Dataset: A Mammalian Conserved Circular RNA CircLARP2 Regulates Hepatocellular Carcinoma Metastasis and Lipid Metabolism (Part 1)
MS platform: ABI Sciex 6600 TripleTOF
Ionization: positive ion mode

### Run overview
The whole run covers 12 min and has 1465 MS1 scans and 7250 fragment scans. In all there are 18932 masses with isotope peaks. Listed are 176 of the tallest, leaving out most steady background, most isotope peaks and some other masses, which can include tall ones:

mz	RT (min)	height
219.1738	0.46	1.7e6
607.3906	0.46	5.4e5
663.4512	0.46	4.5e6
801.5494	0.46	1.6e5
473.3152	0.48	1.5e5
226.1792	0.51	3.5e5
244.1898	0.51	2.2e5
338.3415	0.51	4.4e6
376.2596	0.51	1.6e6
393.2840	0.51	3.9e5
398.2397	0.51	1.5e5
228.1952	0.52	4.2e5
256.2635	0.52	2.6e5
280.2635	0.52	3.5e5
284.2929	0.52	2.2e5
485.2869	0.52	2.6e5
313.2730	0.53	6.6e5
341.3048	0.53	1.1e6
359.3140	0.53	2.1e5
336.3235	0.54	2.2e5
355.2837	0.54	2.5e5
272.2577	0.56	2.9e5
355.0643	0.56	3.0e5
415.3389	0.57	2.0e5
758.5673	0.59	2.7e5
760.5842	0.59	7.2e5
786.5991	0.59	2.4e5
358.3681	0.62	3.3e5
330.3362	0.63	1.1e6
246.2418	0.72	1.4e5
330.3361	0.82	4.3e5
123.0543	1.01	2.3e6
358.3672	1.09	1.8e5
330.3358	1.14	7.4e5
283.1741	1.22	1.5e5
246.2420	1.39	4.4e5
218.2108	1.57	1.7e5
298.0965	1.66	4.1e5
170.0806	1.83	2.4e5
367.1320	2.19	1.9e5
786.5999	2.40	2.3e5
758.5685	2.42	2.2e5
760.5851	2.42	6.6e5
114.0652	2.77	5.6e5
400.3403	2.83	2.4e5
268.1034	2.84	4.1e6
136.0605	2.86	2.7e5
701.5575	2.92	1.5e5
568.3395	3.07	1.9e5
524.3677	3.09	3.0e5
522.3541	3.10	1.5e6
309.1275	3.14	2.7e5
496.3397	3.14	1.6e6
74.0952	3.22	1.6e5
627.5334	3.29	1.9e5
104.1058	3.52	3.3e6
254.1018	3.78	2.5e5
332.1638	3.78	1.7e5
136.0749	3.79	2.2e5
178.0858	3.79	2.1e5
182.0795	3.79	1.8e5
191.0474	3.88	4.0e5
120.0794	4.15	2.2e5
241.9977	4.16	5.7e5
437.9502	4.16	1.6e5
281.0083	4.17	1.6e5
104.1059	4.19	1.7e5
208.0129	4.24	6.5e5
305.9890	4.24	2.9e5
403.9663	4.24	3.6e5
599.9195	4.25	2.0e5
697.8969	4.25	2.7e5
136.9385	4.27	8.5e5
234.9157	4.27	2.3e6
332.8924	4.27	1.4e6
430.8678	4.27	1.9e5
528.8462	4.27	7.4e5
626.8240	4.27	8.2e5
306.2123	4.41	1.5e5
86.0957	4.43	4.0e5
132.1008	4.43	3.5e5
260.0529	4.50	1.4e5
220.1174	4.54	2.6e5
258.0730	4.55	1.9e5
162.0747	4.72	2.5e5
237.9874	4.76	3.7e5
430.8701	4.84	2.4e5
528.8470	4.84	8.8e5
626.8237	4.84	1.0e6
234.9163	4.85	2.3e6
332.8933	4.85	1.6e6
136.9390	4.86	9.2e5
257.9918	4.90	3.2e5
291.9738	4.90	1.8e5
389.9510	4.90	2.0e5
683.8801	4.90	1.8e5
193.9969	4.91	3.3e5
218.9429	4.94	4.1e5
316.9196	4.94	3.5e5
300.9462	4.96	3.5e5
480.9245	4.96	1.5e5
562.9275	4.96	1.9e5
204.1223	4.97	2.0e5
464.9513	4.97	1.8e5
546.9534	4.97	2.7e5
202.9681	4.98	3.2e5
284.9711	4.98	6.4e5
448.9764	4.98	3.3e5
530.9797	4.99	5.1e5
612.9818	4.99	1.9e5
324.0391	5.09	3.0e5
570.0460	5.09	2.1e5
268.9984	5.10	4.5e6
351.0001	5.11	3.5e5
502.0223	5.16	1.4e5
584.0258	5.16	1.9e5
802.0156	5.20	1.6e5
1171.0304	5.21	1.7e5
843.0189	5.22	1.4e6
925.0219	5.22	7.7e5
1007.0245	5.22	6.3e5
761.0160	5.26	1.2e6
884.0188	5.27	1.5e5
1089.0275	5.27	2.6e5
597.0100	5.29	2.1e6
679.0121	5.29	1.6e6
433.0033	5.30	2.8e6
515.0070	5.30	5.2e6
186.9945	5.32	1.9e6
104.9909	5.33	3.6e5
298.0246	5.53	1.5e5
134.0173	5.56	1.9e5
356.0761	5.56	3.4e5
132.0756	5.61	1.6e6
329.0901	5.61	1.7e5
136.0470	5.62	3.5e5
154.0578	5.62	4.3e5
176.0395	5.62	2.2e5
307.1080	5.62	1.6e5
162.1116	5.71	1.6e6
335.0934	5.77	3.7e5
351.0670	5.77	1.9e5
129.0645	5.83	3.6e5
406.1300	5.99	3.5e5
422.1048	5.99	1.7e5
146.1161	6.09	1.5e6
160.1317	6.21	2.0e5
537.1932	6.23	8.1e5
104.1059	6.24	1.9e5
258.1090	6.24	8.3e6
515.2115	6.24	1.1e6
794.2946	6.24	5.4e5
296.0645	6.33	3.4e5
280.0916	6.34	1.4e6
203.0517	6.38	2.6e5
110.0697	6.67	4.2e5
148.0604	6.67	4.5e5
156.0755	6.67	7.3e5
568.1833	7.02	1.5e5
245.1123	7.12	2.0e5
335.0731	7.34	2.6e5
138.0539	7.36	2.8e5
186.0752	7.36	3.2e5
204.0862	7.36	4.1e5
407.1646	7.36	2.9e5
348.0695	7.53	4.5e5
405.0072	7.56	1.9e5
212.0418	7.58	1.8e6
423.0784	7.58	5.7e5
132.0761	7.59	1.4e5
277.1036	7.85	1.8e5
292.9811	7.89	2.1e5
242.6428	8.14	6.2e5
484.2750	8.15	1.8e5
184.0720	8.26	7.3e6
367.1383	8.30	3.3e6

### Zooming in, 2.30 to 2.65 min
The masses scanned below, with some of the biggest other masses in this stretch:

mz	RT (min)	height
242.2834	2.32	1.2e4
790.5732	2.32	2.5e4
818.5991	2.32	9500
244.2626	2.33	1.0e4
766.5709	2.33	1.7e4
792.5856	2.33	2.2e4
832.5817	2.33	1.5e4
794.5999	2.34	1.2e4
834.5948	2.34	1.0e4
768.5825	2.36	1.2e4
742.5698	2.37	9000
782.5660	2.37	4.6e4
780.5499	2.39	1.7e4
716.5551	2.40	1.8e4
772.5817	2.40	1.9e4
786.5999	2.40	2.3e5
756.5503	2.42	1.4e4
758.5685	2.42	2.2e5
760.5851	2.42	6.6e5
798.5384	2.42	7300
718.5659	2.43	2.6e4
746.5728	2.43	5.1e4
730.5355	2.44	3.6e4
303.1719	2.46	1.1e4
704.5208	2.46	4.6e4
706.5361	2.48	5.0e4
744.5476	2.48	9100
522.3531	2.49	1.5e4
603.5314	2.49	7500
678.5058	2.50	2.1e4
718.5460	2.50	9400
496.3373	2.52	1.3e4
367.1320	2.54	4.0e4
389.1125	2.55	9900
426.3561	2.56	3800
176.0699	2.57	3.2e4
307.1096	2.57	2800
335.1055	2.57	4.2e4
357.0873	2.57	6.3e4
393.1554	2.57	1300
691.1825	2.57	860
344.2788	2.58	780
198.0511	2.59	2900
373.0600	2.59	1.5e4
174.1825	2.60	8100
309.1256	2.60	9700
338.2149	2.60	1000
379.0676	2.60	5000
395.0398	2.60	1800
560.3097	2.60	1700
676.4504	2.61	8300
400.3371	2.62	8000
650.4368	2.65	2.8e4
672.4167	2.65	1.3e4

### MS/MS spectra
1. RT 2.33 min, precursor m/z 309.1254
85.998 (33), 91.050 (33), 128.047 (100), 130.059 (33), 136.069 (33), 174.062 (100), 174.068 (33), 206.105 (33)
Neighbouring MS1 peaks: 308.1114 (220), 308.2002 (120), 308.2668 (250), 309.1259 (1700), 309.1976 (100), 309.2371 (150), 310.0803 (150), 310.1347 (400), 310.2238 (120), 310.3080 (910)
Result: [M+H]+ of C15H20N2O3S; best candidate, uncertain: benzylpenilloic acid, CC1(C)SC(CNC(=O)Cc2ccccc2)NC1C(=O)O. Confidence 0.69.
Structure candidates for C15H20N2O3S [M+H]+, most likely first:
benzylpenilloic acid, CC1(C)SC(CNC(=O)Cc2ccccc2)NC1C(=O)O 0.69
not listed 0.31
Assigned peaks:
91.050 C2H7N2O2+

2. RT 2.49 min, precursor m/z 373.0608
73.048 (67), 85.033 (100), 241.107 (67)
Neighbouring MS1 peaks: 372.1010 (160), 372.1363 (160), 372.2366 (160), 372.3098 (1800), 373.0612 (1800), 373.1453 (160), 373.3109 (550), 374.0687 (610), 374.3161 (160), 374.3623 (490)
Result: Ion formula C16H18KN2O4S+; adduct and structure open. Another ion of the same compound would help confirm this.

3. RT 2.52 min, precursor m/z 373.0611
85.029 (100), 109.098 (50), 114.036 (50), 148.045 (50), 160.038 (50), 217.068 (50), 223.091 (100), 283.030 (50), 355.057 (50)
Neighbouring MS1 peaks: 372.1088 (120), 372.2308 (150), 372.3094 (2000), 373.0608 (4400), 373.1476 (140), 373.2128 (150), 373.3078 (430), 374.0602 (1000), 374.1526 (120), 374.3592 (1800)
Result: Likely Penicillin G, CC1(C)SC2C(NC(=O)Cc3ccccc3)C(=O)N2C1C(=O)O or a close isomer (C16H18N2O4S, [M+K]+). Confidence 0.81. Likely class: Peptidomimetics. Another ion of the same compound would help confirm this.
Assigned peaks:
85.029 C4H5O2+
114.036 C5H8NS+
160.038 C9H6NO2+
217.068 C13H13OS+
223.091 C11H15N2OS+
283.030 C13H12KN2OS+ (loss of C3H6O3)

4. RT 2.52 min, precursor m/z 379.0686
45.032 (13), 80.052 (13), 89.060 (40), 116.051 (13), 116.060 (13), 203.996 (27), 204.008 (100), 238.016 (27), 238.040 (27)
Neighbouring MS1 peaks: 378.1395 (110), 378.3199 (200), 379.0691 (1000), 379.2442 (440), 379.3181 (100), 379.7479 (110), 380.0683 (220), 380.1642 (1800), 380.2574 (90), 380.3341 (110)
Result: Comes out with scan 3, and together they fit one molecule, C16H18N2O4S, as [M+K]+ there and [M+2Na-H]+ here. From this scan alone: Fragments with one fitting formula: 89.060 C4H9O2+, 45.032 C2H5O+. Possible markers: 89.060 (polyethylene glycol unit).

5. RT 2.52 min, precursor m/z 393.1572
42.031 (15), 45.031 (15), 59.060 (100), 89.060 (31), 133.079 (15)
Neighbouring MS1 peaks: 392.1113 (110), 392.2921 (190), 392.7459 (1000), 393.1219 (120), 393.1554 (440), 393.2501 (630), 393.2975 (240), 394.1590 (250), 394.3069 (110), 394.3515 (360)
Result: Fragments with one fitting formula: 89.060 C4H9O2+, 59.060 C2H7N2+. Possible markers: 89.060 (polyethylene glycol unit). The spectrum may be mixed.

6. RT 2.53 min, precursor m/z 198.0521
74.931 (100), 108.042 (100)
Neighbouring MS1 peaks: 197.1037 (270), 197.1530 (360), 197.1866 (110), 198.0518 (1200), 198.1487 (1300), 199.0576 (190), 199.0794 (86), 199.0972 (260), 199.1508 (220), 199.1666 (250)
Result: Ion formula C10H9NNaO2+; adduct and structure open. Another ion of the same compound would help confirm this. The spectrum may be mixed.

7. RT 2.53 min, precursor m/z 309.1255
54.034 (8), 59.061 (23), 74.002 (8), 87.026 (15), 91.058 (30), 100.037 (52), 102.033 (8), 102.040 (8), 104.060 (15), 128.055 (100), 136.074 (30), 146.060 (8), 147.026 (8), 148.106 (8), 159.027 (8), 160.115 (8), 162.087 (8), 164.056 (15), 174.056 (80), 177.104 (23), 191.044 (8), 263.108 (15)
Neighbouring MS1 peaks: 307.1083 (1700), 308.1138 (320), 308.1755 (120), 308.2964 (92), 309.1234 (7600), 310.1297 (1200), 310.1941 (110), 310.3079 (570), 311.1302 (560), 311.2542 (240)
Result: Ion formula probably C15H21N2O3S+. This scan alone may not settle the call. Much of the strong signal is not assigned to this ion.

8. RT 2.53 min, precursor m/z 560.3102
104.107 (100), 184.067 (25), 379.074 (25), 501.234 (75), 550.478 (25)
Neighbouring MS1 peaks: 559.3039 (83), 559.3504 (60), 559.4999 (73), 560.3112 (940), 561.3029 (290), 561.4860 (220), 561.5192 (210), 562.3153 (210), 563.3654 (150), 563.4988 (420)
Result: Likely the lipid LPC 18:1 (C26H52NO7P, [M+K]+). This scan alone may not settle the call. Confidence 0.83.
Assigned peaks:
104.107 C5H14NO+
501.234 C23H43KO7P+ (loss of C3H9N)

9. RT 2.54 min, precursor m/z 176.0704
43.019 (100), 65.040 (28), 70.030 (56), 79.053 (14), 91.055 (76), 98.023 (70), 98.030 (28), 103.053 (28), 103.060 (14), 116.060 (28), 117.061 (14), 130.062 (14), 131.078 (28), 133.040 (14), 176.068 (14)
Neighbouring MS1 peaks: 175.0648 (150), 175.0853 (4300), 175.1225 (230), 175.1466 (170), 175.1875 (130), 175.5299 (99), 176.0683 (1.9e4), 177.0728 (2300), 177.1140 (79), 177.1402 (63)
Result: Ion formula C10H10NO2+; adduct and structure open. Possibly formed in the source.

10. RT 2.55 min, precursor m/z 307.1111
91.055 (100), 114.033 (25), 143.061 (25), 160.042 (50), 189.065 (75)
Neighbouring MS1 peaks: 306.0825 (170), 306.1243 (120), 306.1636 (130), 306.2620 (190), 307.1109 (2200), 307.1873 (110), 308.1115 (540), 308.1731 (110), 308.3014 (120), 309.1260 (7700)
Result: Fragments with one fitting formula: 91.055 C7H7+. Possible markers: 91.055 (benzyl or tropylium). Ranked ion formulas (unconfirmed): C15H19N2O3S+, score 0.41.

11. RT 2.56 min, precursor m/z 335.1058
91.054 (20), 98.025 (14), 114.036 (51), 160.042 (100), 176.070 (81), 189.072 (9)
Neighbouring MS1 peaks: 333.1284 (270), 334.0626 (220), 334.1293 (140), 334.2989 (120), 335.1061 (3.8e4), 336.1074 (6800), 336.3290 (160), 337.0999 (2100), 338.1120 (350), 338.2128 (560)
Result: Elutes with scan 3, and together they fit one molecule, C16H18N2O4S, as [M+K]+ there and [M+H]+ here. Penicillin G, C16H18N2O4S, [M+H]+, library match (level 2). SMILES CC1(C)SC2C(N=C(O)Cc3ccccc3)C(=O)N2C1C(=O)O.
Assigned peaks:
91.054 C7H7+ benzyl/tropylium
98.025 C4H4NO2+
114.036 C5H8NS+
160.042 C6H10NO2S+
176.070 C10H10NO2+
189.072 C12H13S+

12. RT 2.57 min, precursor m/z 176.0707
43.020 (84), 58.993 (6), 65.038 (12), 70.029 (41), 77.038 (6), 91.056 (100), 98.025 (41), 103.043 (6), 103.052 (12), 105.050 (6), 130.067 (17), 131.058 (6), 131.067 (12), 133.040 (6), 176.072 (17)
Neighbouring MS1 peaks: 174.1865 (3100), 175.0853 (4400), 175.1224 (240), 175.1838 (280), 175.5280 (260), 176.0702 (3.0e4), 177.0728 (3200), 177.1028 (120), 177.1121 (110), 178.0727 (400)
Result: Ion formula C10H10NO2+; adduct and structure open. Possibly formed in the source. Much of the strong signal is not assigned to this ion.

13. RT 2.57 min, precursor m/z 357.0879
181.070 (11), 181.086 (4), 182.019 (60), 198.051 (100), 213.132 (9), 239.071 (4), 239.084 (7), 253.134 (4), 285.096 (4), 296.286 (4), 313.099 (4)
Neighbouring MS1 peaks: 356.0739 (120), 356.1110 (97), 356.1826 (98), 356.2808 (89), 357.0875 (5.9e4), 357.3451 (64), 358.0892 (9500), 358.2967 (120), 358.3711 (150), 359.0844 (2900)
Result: Comes out with scan 3, and together they fit one molecule, C16H18N2O4S, as [M+K]+ there and [M+Na]+ here. Likely Penicillin G, CC1(C)SC2C(NC(=O)Cc3ccccc3)C(=O)N2C1C(=O)O or a close isomer (C16H18N2O4S, [M+Na]+). Confidence 0.87.
Assigned peaks:
181.086 C10H13O3+
198.051 C10H9NNaO2+
253.134 C16H17N2O+
313.099 C15H18N2NaO2S+ (loss of CO2)

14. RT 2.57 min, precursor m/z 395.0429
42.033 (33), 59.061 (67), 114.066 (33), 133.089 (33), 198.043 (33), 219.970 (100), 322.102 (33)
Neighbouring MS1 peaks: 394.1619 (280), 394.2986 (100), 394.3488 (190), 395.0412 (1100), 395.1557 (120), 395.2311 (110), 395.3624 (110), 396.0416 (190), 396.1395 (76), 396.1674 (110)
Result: Ion formula C16H17KN2NaO4S+; adduct and structure open. Another ion of the same compound would help confirm this. Confidence 0.97.
Assigned peaks:
42.033 C2H4N+
59.061 C2H7N2+

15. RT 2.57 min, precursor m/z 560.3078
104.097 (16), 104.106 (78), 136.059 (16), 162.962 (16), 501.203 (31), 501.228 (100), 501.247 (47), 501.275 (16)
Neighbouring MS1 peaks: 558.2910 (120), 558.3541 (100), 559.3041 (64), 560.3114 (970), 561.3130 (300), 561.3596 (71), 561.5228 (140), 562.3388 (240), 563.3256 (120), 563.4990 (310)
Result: Ion formula C26H52KNO7P+; adduct and structure open. This scan alone may not settle the call.

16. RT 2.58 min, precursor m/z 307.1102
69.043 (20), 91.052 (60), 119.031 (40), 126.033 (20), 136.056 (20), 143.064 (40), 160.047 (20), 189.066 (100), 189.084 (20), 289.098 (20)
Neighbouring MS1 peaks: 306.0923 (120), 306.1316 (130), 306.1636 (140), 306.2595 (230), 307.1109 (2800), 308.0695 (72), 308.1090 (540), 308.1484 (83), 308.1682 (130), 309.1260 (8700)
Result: Ion formula probably C15H19N2O3S+. Confidence 0.60.
Structure candidates for C15H18N2O3S [M+H]+, most likely first:
CC1(C)SC(CNC(=O)Cc2ccccc2)=NC1C(=O)O (in silico) 0.13
not listed 0.87
Assigned peaks:
143.064 C6H11N2S+
189.066 C10H9N2O2+
289.098 C15H17N2O2S+ (loss of H2O)

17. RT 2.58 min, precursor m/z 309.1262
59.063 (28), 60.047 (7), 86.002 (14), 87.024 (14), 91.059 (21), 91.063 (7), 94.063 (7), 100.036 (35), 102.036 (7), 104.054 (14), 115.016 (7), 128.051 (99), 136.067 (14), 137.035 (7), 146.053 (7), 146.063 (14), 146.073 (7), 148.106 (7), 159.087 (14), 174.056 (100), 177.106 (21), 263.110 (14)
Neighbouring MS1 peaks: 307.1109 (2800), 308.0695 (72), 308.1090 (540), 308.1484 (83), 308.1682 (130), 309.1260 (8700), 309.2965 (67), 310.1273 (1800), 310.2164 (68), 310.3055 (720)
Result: [M+H]+ of C15H20N2O3S; best candidate, uncertain: benzylpenilloic acid, CC1(C)SC(CNC(=O)Cc2ccccc2)NC1C(=O)O. This scan alone may not settle the call. Confidence 0.53.
Structure candidates for C15H20N2O3S [M+H]+, most likely first:
benzylpenilloic acid, CC1(C)SC(CNC(=O)Cc2ccccc2)NC1C(=O)O 0.53
not listed 0.47
Assigned peaks:
102.036 C4H8NS+
104.054 C4H10NS+
128.051 C9H6N+
137.035 C6H5N2O2+
146.063 C6H12NOS+
174.056 C7H12NO2S+
177.106 C7H17N2OS+

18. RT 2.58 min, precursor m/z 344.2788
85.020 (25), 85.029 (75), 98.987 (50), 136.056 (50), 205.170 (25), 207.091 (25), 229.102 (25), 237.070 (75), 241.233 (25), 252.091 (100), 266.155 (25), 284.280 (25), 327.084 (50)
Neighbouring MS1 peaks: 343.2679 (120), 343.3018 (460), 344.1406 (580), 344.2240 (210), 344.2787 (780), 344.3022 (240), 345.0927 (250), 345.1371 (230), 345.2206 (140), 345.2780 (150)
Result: Ion formula probably C19H38NO4+. This scan alone may not settle the call. Much of the strong signal is not assigned to this ion. The spectrum may be mixed.

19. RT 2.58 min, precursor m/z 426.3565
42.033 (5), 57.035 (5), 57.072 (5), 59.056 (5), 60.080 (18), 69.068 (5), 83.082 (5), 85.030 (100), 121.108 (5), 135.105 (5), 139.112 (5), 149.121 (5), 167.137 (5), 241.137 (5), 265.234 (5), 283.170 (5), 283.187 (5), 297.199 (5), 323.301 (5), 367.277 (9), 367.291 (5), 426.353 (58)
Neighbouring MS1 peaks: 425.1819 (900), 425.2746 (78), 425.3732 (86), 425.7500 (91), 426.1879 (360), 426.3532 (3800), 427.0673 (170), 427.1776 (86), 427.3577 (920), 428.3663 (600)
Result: Ion formula C25H48NO4+; adduct and structure open. This scan alone may not settle the call. Much of the strong signal is not assigned to this ion.

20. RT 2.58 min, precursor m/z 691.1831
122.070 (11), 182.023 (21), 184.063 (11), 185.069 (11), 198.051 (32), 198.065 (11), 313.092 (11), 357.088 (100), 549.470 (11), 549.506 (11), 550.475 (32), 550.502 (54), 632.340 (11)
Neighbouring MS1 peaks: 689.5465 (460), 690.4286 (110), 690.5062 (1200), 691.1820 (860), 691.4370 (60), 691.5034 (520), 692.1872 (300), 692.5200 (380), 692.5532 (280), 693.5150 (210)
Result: Elutes with scan 3, and the two masses fit one molecule, C16H18N2O4S, as [M+K]+ there and [2M+Na]+ here. [2M+Na]+ of C16H18N2O4S; a weak lead is Penicillin G, CC1(C)SC2C(NC(=O)Cc3ccccc3)C(=O)N2C1C(=O)O or something close to it. Another ion of the same compound would help confirm this. Confidence 0.61. The spectrum may be mixed.
Assigned peaks:
184.063 C5H14NO4S+

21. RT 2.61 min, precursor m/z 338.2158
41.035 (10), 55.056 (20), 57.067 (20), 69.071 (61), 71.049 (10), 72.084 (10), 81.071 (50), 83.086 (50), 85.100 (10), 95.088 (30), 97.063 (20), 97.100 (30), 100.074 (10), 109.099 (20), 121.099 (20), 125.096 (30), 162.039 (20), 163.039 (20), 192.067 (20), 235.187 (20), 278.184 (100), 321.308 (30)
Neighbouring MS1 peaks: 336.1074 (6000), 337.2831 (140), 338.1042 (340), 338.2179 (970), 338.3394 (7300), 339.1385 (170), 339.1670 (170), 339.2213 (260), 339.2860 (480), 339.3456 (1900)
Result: Fragments with one fitting formula: 97.100 C7H13+, 85.100 C6H13+, 83.086 C6H11+, 81.071 C6H9+, 69.071 C5H9+. The spectrum may be mixed.

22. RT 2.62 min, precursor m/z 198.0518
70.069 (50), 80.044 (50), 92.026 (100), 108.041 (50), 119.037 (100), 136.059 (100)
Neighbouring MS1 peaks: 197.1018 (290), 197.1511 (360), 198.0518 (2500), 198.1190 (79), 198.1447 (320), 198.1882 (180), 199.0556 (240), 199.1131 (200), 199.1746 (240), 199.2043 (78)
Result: Ion formula C10H9NNaO2+; adduct and structure open. Another ion of the same compound would help confirm this.

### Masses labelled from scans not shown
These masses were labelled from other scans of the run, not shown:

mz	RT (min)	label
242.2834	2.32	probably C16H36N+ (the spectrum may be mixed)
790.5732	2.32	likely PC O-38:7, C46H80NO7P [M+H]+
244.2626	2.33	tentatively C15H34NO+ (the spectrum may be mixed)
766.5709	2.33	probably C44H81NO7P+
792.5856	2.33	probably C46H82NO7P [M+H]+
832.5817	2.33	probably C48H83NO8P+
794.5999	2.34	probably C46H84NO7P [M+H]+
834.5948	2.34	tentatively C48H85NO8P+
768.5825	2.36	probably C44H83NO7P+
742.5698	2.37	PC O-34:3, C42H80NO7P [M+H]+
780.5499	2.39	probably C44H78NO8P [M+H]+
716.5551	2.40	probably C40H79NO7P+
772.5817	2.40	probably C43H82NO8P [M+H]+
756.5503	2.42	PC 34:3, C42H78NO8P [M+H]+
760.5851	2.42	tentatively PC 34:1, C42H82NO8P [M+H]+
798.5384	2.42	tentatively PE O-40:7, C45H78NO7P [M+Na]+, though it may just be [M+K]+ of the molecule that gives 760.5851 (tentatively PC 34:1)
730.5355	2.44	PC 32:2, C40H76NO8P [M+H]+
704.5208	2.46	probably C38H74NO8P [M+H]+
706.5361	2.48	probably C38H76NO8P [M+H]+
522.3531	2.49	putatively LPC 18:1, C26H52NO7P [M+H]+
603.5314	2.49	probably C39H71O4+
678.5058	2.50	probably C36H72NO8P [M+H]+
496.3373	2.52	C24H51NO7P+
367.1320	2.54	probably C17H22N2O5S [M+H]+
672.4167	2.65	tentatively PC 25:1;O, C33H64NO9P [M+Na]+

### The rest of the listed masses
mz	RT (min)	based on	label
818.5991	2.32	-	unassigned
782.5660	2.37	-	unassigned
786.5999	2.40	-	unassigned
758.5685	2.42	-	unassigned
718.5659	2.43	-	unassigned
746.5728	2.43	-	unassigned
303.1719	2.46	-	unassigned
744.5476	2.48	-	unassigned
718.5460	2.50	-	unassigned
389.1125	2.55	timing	probably [M+Na]+ of the molecule that gives 367.1320 (C17H22N2O5S)
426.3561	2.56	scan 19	probably C25H48NO4+ (the spectrum may be mixed)
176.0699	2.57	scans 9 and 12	probably C10H10NO2+
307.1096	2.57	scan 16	tentatively C15H19N2O3S+
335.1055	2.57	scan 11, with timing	probably [M+H]+ of the molecule that gives 357.0873 (likely Penicillin G or an isomer)
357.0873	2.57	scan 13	likely Penicillin G or an isomer, C16H18N2O4S [M+Na]+
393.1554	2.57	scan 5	unassigned
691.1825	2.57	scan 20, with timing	probably [2M+Na]+ of the molecule that gives 357.0873 (likely Penicillin G or an isomer)
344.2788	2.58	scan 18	tentatively C19H38NO4+ (the spectrum may be mixed)
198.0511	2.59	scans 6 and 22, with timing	C10H9NNaO2+, probably an in-source fragment of the molecule that gives 357.0873 (likely Penicillin G or an isomer)
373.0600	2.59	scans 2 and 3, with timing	probably [M+K]+ of the molecule that gives 357.0873 (likely Penicillin G or an isomer)
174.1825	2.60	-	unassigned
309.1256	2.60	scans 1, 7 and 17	tentatively benzylpenilloic acid, C15H20N2O3S [M+H]+
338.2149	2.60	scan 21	unassigned
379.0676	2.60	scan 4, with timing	probably [M+2Na-H]+ of the molecule that gives 357.0873 (likely Penicillin G or an isomer)
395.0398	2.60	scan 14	probably C16H17KN2NaO4S+
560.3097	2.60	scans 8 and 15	likely LPC 18:1, C26H52NO7P [M+K]+
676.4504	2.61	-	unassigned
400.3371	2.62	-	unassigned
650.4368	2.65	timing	probably [M+H]+ of the molecule that gives 672.4167 (tentatively PC 25:1;O)

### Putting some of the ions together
- At 2.54 min, 2 masses probably come from one molecule, C17H22N2O5S: 367.1320 [M+H]+ and 389.1125 [M+Na]+.
- At 2.57 min, 6 masses probably come from one molecule, likely Penicillin G or an isomer (C16H18N2O4S): 357.0873 [M+Na]+, 335.1055 [M+H]+, 373.0600 [M+K]+, 379.0676 [M+2Na-H]+, 691.1825 [2M+Na]+ and 198.0511 fragment.
- At 2.65 min, 2 masses probably come from one molecule, tentatively PC 25:1;O (C33H64NO9P): 672.4167 [M+Na]+ and 650.4368 [M+H]+.